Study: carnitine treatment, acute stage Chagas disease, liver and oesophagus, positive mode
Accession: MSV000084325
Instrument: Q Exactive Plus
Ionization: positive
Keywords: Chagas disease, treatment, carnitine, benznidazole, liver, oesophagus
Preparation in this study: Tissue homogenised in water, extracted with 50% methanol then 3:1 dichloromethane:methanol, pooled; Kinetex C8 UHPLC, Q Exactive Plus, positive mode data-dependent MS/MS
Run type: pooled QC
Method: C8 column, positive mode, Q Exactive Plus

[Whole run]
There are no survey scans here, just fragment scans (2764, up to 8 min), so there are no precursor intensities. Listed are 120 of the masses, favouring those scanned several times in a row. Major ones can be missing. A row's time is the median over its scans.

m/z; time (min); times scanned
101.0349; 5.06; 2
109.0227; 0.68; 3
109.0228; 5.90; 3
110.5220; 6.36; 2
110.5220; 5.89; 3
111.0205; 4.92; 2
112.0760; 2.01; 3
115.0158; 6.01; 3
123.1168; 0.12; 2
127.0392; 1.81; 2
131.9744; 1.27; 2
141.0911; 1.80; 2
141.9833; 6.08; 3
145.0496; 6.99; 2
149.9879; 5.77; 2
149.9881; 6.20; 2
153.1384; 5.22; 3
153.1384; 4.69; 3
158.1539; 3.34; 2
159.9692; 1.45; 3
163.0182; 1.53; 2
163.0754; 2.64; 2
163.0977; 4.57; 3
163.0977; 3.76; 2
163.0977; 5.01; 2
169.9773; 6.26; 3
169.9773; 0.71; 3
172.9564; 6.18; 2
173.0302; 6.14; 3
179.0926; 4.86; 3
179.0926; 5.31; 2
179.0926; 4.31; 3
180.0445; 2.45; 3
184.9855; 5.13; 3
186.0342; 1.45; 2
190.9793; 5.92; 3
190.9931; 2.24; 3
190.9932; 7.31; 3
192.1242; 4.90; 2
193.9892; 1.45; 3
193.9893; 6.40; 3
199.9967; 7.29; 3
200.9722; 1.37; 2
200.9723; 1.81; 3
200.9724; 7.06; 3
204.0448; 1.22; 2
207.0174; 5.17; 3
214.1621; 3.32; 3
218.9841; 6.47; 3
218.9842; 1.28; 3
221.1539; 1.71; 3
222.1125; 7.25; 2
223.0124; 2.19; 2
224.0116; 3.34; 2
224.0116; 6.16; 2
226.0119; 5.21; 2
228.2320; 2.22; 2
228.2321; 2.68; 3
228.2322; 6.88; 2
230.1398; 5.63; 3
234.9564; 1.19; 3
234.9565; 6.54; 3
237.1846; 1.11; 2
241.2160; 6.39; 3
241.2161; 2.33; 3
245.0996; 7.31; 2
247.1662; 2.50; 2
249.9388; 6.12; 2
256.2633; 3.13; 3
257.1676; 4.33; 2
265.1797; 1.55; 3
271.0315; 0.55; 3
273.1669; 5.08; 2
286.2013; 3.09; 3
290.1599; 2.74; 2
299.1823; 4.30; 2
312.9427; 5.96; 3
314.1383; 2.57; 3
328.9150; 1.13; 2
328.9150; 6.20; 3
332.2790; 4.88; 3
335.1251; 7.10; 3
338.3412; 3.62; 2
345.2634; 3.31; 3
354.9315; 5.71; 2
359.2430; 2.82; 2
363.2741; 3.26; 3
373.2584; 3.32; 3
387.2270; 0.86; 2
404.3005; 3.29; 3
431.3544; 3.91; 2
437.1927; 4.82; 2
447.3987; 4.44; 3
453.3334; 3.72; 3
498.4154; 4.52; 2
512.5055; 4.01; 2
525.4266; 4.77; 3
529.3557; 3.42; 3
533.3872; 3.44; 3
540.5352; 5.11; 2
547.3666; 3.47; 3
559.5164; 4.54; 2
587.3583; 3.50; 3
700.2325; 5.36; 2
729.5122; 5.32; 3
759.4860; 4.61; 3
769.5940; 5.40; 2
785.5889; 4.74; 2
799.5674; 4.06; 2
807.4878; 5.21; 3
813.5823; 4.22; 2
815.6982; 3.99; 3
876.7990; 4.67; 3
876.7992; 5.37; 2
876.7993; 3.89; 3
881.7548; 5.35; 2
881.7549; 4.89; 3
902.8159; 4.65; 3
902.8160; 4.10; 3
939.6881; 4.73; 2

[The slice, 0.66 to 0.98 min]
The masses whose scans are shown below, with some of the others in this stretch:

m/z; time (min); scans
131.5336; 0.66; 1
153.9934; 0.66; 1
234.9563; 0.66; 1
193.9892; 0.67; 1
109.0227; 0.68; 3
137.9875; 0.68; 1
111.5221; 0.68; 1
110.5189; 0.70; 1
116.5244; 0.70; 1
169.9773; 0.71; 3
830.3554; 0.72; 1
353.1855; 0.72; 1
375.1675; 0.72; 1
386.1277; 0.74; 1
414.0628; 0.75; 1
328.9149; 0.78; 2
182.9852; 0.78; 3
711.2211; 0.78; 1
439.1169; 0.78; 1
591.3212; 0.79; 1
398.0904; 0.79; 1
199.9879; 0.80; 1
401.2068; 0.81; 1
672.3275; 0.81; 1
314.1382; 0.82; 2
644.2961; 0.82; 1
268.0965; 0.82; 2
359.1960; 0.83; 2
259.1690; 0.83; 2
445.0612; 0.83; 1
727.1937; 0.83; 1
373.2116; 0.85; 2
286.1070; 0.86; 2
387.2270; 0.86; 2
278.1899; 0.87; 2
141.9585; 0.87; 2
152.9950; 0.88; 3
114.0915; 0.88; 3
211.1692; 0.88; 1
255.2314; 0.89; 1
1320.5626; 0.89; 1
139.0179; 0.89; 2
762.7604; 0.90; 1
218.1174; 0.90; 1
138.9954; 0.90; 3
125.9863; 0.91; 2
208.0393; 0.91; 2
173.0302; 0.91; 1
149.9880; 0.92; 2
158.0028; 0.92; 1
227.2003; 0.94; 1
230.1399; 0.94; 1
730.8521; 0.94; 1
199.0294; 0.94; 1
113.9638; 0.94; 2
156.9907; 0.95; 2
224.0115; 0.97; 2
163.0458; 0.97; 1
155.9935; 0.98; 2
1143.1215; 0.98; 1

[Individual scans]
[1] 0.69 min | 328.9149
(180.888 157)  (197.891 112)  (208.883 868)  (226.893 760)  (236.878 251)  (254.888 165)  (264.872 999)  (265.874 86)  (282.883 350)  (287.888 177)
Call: Reads as inorganic or metal-containing ion. Confidence 0.80.

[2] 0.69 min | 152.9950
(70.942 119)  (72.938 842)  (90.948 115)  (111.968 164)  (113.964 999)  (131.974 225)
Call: Reads as inorganic or metal-containing ion. Confidence 0.80.

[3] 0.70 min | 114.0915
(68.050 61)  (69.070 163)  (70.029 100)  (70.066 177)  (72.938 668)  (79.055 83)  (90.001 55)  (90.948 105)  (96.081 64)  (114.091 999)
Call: Likely formula C6H11NO ([M+H]+, ion C6H12NO+).

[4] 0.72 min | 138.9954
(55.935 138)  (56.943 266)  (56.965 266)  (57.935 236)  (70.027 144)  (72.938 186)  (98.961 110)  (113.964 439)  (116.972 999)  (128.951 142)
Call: Reads as inorganic or metal-containing ion. Confidence 0.80.

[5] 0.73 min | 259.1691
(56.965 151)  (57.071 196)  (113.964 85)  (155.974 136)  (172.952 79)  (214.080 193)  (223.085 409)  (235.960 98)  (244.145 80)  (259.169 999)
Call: Best ion formula, uncertain: C17H23O2+.

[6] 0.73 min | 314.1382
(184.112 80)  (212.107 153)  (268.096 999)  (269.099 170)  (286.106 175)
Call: Ion formula C18H20NO4+; adduct and structure open. Confidence 1.00. Class: Coumarins and derivatives.
Peak assignments:
- 184.112 = C13H14N+
- 212.107 = C14H14NO+
- 268.096 = C16H14NO3+ (C2H6O lost)
- 286.106 = C16H16NO4+ (C2H4 lost)

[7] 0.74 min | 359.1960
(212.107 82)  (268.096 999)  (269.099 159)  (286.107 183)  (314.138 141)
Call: Ion formula C20H27N2O4+; adduct and structure open. Some main peaks are unassigned, so the spectrum may be mixed.

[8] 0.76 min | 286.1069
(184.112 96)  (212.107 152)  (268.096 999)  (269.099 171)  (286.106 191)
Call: Tentatively Coumarin 343, O=C(O)c1cc2cc3c4c(c2oc1=O)CCCN4CCC3 or a related isomer (C16H15NO4, [M+H]+). Confidence 0.53. Class: Coumarins and derivatives.
Candidates for C16H15NO4 [M+H]+, with the chance of each:
- Coumarin 343, O=C(O)c1cc2cc3c4c(c2oc1=O)CCCN4CCC3 0.50
- none of these 0.50
Peak assignments:
- 184.112 = C13H14N+
- 212.107 = C14H14NO+ (C2H2O3 lost)
- 268.096 = C16H14NO3+ (H2O lost)
- 286.106 = C16H16NO4+ precursor

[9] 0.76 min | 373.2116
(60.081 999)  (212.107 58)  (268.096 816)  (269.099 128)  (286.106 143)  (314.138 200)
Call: Losses from the precursor: C3H9N to 314.138. Low-mass fragments fit 60.081 C3H10N+. Ranked ion formulas (unconfirmed): C21H29N2O4+, score 0.46.

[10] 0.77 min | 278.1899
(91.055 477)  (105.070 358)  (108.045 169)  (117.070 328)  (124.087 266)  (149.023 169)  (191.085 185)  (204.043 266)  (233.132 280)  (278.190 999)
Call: Ion formula C20H24N+; adduct and structure open. Confidence 1.00. Class: Dibenzocycloheptenes.
Peak assignments:
- 91.055 = C7H7+
- 105.070 = C8H9+
- 117.070 = C9H9+
- 191.085 = C15H11+ (C5H13N lost)
- 233.132 = C18H17+ (C2H7N lost)
- 278.190 = C20H24N+ precursor

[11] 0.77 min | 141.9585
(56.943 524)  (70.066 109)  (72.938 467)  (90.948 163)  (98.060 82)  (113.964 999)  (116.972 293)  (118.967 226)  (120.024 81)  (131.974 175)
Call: Reads as inorganic or metal-containing ion. Confidence 0.80.

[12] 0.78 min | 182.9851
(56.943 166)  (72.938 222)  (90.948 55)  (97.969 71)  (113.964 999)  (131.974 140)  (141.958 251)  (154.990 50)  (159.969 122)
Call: Reads as inorganic or metal-containing ion. Confidence 0.80.

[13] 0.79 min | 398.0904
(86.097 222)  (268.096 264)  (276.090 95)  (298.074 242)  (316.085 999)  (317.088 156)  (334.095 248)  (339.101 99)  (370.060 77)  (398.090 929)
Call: Level 4: C17H20NO8S+.
Peak assignments:
- 86.097 = C5H12N+
- 268.096 = C16H14NO3+
- 298.074 = C13H16NO5S+
- 316.085 = C13H18NO6S+ (C4H2O2 lost)
- 370.060 = C15H16NO8S+ (C2H4 lost)
- 398.090 = C17H20NO8S+ precursor

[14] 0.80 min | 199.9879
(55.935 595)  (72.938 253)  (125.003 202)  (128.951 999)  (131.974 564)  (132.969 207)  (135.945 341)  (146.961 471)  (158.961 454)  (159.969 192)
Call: Reads as inorganic or metal-containing ion. Confidence 0.80.

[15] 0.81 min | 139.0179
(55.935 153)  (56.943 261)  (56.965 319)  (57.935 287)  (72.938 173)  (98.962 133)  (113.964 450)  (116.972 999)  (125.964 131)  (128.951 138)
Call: Reads as inorganic or metal-containing ion. Confidence 0.80.

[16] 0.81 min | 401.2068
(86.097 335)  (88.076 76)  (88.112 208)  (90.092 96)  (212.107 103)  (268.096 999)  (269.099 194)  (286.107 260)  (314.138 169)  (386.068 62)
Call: Low-mass fragments fit 90.092 C4H12NO+, 88.112 C5H14N+, 88.076 C4H10NO+, 86.097 C5H12N+. Commonly read as 86.097 (leucine or isoleucine immonium), though other structures fit. Ranked ion formulas (unconfirmed): C22H29N2O5+, score 0.49.

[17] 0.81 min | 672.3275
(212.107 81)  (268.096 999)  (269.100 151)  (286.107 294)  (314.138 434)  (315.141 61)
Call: Ranked ion formulas (unconfirmed): C38H46N3O8+, score 0.08.

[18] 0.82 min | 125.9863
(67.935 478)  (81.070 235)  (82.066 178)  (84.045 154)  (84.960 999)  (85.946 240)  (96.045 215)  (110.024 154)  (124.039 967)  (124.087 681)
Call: No annotation.

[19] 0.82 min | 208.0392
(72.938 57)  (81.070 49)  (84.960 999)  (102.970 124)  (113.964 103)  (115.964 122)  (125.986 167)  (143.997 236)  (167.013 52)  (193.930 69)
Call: Reads as inorganic or metal-containing ion. Confidence 0.80.

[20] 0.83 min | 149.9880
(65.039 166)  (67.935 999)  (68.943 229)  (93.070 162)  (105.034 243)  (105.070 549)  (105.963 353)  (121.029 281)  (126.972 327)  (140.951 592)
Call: No confident match or formula.

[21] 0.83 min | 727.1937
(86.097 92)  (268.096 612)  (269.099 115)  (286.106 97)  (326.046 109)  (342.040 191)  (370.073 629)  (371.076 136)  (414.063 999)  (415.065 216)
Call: Low-mass fragments fit 86.097 C5H12N+.

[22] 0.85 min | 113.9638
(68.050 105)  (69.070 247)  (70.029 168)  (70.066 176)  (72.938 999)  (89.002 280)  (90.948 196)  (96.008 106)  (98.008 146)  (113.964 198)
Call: Probably not a sample metabolite as such: iron adduct ion, FeC2H4NO+. A better scan would help confirm this. Confidence 0.95.

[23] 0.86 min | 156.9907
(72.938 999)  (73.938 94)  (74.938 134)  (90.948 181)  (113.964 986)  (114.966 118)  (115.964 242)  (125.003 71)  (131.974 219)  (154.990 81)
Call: Reads as inorganic or metal-containing ion. Confidence 0.80.

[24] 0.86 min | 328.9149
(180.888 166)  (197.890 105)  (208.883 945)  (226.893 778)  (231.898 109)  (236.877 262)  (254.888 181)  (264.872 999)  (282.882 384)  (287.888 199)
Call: Reads as inorganic or metal-containing ion. Confidence 0.80.

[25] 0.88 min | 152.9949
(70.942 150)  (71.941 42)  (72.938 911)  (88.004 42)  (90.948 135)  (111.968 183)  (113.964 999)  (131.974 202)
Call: Reads as inorganic or metal-containing ion. Confidence 0.80.

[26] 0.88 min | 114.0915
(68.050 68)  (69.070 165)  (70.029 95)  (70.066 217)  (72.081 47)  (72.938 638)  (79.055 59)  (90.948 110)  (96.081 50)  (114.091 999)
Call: Likely formula C6H11NO ([M+H]+, ion C6H12NO+).

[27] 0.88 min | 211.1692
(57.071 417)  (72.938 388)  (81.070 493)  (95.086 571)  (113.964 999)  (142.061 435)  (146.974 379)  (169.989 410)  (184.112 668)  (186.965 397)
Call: Best ion formula, uncertain: C13H23O2+. Some main peaks are unassigned, so the spectrum may be mixed.

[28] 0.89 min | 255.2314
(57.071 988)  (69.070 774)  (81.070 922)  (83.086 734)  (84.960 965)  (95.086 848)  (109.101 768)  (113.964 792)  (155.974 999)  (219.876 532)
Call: Ion formula C16H31O2+; adduct and structure open. Confidence 1.00. Class: Fatty Acyls.
Peak assignments:
- 57.071 = C4H9+
- 69.070 = C5H9+
- 81.070 = C6H9+
- 83.086 = C6H11+
- 95.086 = C7H11+
- 109.101 = C8H13+

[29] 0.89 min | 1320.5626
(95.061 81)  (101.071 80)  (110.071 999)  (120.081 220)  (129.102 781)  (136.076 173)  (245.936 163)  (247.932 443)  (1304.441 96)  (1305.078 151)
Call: Low-mass fragments fit 120.081 C8H10N+, 110.071 C5H8N3+, 101.071 C4H9N2O+, 95.061 C5H7N2+. Commonly read as 120.081 (phenylalanine immonium), 110.071 (histidine immonium), though other structures fit.

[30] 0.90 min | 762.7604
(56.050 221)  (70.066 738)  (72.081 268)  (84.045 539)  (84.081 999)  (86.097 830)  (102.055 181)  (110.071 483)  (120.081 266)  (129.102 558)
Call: Low-mass fragments fit 129.102 C6H13N2O+, 120.081 C8H10N+, 110.071 C5H8N3+, 102.055 C4H8NO2+, 86.097 C5H12N+, 84.081 C5H10N+, 84.045 C4H6NO+, 72.081 C4H10N+, 70.066 C4H8N+, 56.050 C3H6N+. Commonly read as 120.081 (phenylalanine immonium), 110.071 (histidine immonium), 86.097 (leucine or isoleucine immonium), though other structures fit.

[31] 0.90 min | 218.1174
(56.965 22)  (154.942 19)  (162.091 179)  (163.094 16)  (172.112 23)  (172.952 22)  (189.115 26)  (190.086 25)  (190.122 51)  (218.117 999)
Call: Likely formula C13H15NO2 ([M+H]+, ion C13H16NO2+). Confidence 0.98.
Candidates for C13H15NO2 [M+H]+, with the chance of each:
- O=Cc1cc2c3c(c1O)CCCN3CCC2 0.24
- O=CC1CCN2CCCc3c(O)ccc1c32 0.04
- none of these 0.72
Peak assignments:
- 162.091 = C10H12NO+ (C3H4O lost)
- 172.112 = C12H14N+ (CH2O2 lost)
- 189.115 = C12H15NO+•
- 190.086 = C11H12NO2+ (C2H4 lost)
- 190.122 = C12H16NO+ (CO lost)
- 218.117 = C13H16NO2+ precursor

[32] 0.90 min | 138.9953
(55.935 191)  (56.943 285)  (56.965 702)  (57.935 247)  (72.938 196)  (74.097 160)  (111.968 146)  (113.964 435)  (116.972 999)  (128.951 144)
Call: Reads as inorganic or metal-containing ion. Confidence 0.80.

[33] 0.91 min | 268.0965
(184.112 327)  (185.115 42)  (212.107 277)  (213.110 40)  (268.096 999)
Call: Elutes with scan 8, and together they fit one molecule, C16H15NO4, as [M+H]+ there and [M+H-H2O]+ here. The ion is then C16H14NO3+.
Peak assignments:
- 184.112 = C13H14N+ (C3O3 lost)
- 212.107 = C14H14NO+ (C2O2 lost)
- 268.096 = C16H14NO3+ precursor

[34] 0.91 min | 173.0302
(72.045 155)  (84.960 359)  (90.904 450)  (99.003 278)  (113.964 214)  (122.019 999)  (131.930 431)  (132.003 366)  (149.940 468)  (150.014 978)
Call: Reads as inorganic or metal-containing ion. Confidence 0.80.

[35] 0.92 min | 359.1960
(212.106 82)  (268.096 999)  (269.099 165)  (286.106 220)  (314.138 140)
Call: Best ion formula, uncertain: C20H27N2O4+. Some main peaks are unassigned, so the spectrum may be mixed.

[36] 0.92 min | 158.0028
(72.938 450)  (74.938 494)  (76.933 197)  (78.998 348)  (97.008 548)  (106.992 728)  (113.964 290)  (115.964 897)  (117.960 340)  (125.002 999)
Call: Reads as inorganic or metal-containing ion. A better scan would help confirm this. Confidence 0.78.

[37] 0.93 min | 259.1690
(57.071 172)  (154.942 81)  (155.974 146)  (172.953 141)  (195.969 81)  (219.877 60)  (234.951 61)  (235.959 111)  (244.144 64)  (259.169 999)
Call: Best ion formula, uncertain: C17H23O2+.

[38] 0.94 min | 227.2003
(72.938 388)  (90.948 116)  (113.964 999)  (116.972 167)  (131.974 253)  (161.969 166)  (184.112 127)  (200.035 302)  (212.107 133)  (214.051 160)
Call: Likely formula C14H26O2 ([M+H]+, ion C14H27O2+). Some main peaks are unassigned, so the spectrum may be mixed.

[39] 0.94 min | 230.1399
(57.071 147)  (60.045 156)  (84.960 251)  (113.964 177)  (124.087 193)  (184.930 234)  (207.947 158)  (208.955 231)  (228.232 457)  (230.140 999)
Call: Best ion formula, uncertain: C12H16N5+. This spectrum alone may not be enough to confirm it.

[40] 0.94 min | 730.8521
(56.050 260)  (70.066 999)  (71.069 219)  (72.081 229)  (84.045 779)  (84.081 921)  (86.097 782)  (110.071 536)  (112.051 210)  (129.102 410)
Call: Low-mass fragments fit 110.071 C5H8N3+, 86.097 C5H12N+, 84.081 C5H10N+, 84.045 C4H6NO+, 72.081 C4H10N+, 70.066 C4H8N+, 56.050 C3H6N+. Commonly read as 110.071 (histidine immonium), 86.097 (leucine or isoleucine immonium), 84.081 (lysine or pipecolate immonium), though other structures fit.

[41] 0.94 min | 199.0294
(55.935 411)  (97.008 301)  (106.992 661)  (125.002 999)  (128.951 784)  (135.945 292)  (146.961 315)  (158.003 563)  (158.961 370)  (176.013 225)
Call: Not annotated.

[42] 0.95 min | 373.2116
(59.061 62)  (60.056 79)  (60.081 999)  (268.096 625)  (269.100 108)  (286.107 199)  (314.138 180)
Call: Losses from the precursor: C3H9N to 314.138. Low-mass fragments fit 60.081 C3H10N+, 59.061 C2H7N2+. Ranked ion formulas (unconfirmed): C21H29N2O4+, score 0.37.

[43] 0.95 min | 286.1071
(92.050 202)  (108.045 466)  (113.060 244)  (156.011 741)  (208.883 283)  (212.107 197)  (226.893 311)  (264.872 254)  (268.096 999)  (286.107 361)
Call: Likely formula C16H15NO4 ([M+H]+, ion C16H16NO4+).

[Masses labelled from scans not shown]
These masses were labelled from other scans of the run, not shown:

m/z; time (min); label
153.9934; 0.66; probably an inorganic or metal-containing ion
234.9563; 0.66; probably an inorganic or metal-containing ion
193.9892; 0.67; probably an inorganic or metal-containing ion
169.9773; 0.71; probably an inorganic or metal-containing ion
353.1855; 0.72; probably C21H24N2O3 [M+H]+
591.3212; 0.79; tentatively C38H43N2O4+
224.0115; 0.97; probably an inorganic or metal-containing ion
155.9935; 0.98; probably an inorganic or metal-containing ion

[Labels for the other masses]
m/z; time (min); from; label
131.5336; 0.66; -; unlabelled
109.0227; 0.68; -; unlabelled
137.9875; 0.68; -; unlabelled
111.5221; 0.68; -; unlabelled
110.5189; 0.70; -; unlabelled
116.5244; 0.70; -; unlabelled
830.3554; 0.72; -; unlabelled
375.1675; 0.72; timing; probably [M+Na]+ of the molecule that gives 353.1855 (C21H24N2O3)
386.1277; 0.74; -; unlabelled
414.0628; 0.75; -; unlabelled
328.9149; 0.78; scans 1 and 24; probably an inorganic or metal-containing ion
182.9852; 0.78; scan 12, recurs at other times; probably an inorganic or metal-containing ion (perhaps background, or a peak's tail)
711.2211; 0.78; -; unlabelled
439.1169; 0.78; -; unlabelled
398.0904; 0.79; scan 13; C17H20NO8S+
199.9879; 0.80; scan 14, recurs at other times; probably an inorganic or metal-containing ion (perhaps background, or a peak's tail)
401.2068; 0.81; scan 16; unlabelled
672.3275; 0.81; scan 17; unlabelled
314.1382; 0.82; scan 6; C18H20NO4+
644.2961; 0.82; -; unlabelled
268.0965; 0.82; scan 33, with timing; probably [M+H-H2O]+ of the molecule that gives 286.1070 (tentatively Coumarin 343 or an isomer), usually a lab contaminant
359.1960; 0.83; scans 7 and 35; probably C20H27N2O4+ (the spectrum may be mixed)
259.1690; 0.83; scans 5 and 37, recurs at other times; tentatively C17H23O2+ (perhaps background, or a peak's tail)
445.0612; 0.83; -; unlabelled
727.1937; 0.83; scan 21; unlabelled
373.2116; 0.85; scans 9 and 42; unlabelled
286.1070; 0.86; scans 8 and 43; tentatively Coumarin 343 or an isomer, C16H15NO4 [M+H]+, usually a lab contaminant
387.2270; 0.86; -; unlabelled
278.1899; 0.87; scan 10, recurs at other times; C20H24N+ (perhaps background, or a peak's tail)
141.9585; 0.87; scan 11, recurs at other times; probably an inorganic or metal-containing ion (perhaps background, or a peak's tail)
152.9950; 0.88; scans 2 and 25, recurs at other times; probably an inorganic or metal-containing ion (perhaps background, or a peak's tail)
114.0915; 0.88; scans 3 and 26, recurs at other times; probably C6H11NO [M+H]+ (perhaps background, or a peak's tail)
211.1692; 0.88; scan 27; tentatively C13H23O2+ (the spectrum may be mixed)
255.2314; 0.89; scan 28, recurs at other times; C16H31O2+ (perhaps background, or a peak's tail)
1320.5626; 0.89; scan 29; unlabelled
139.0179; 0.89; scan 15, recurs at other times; probably an inorganic or metal-containing ion (perhaps background, or a peak's tail)
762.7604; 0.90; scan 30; unlabelled
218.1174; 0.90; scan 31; probably C13H15NO2 [M+H]+
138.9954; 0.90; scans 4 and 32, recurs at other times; probably an inorganic or metal-containing ion (perhaps background, or a peak's tail)
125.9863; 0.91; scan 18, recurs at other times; unlabelled (perhaps background, or a peak's tail)
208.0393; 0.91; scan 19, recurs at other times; probably an inorganic or metal-containing ion (perhaps background, or a peak's tail)
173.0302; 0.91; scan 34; probably an inorganic or metal-containing ion
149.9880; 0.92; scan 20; unlabelled
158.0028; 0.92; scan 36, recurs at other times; probably an inorganic or metal-containing ion (perhaps background, or a peak's tail)
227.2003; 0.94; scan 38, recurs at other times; probably C14H26O2 [M+H]+ (the spectrum may be mixed) (perhaps background, or a peak's tail)
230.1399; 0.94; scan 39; tentatively C12H16N5+
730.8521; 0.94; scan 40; unlabelled
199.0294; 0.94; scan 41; unlabelled
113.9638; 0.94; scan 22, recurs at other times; probably an iron adduct ion (perhaps background, or a peak's tail)
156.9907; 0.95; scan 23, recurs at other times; probably an inorganic or metal-containing ion (perhaps background, or a peak's tail)
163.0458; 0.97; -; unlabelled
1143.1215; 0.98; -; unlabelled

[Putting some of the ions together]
- At 0.72 min, 2 masses probably come from one molecule, C21H24N2O3: 353.1855 [M+H]+ and 375.1675 [M+Na]+.
- At 0.86 min, 2 masses probably come from one molecule, tentatively Coumarin 343 or an isomer (C16H15NO4), usually a lab contaminant: 286.1070 [M+H]+ and 268.0965 [M+H-H2O]+.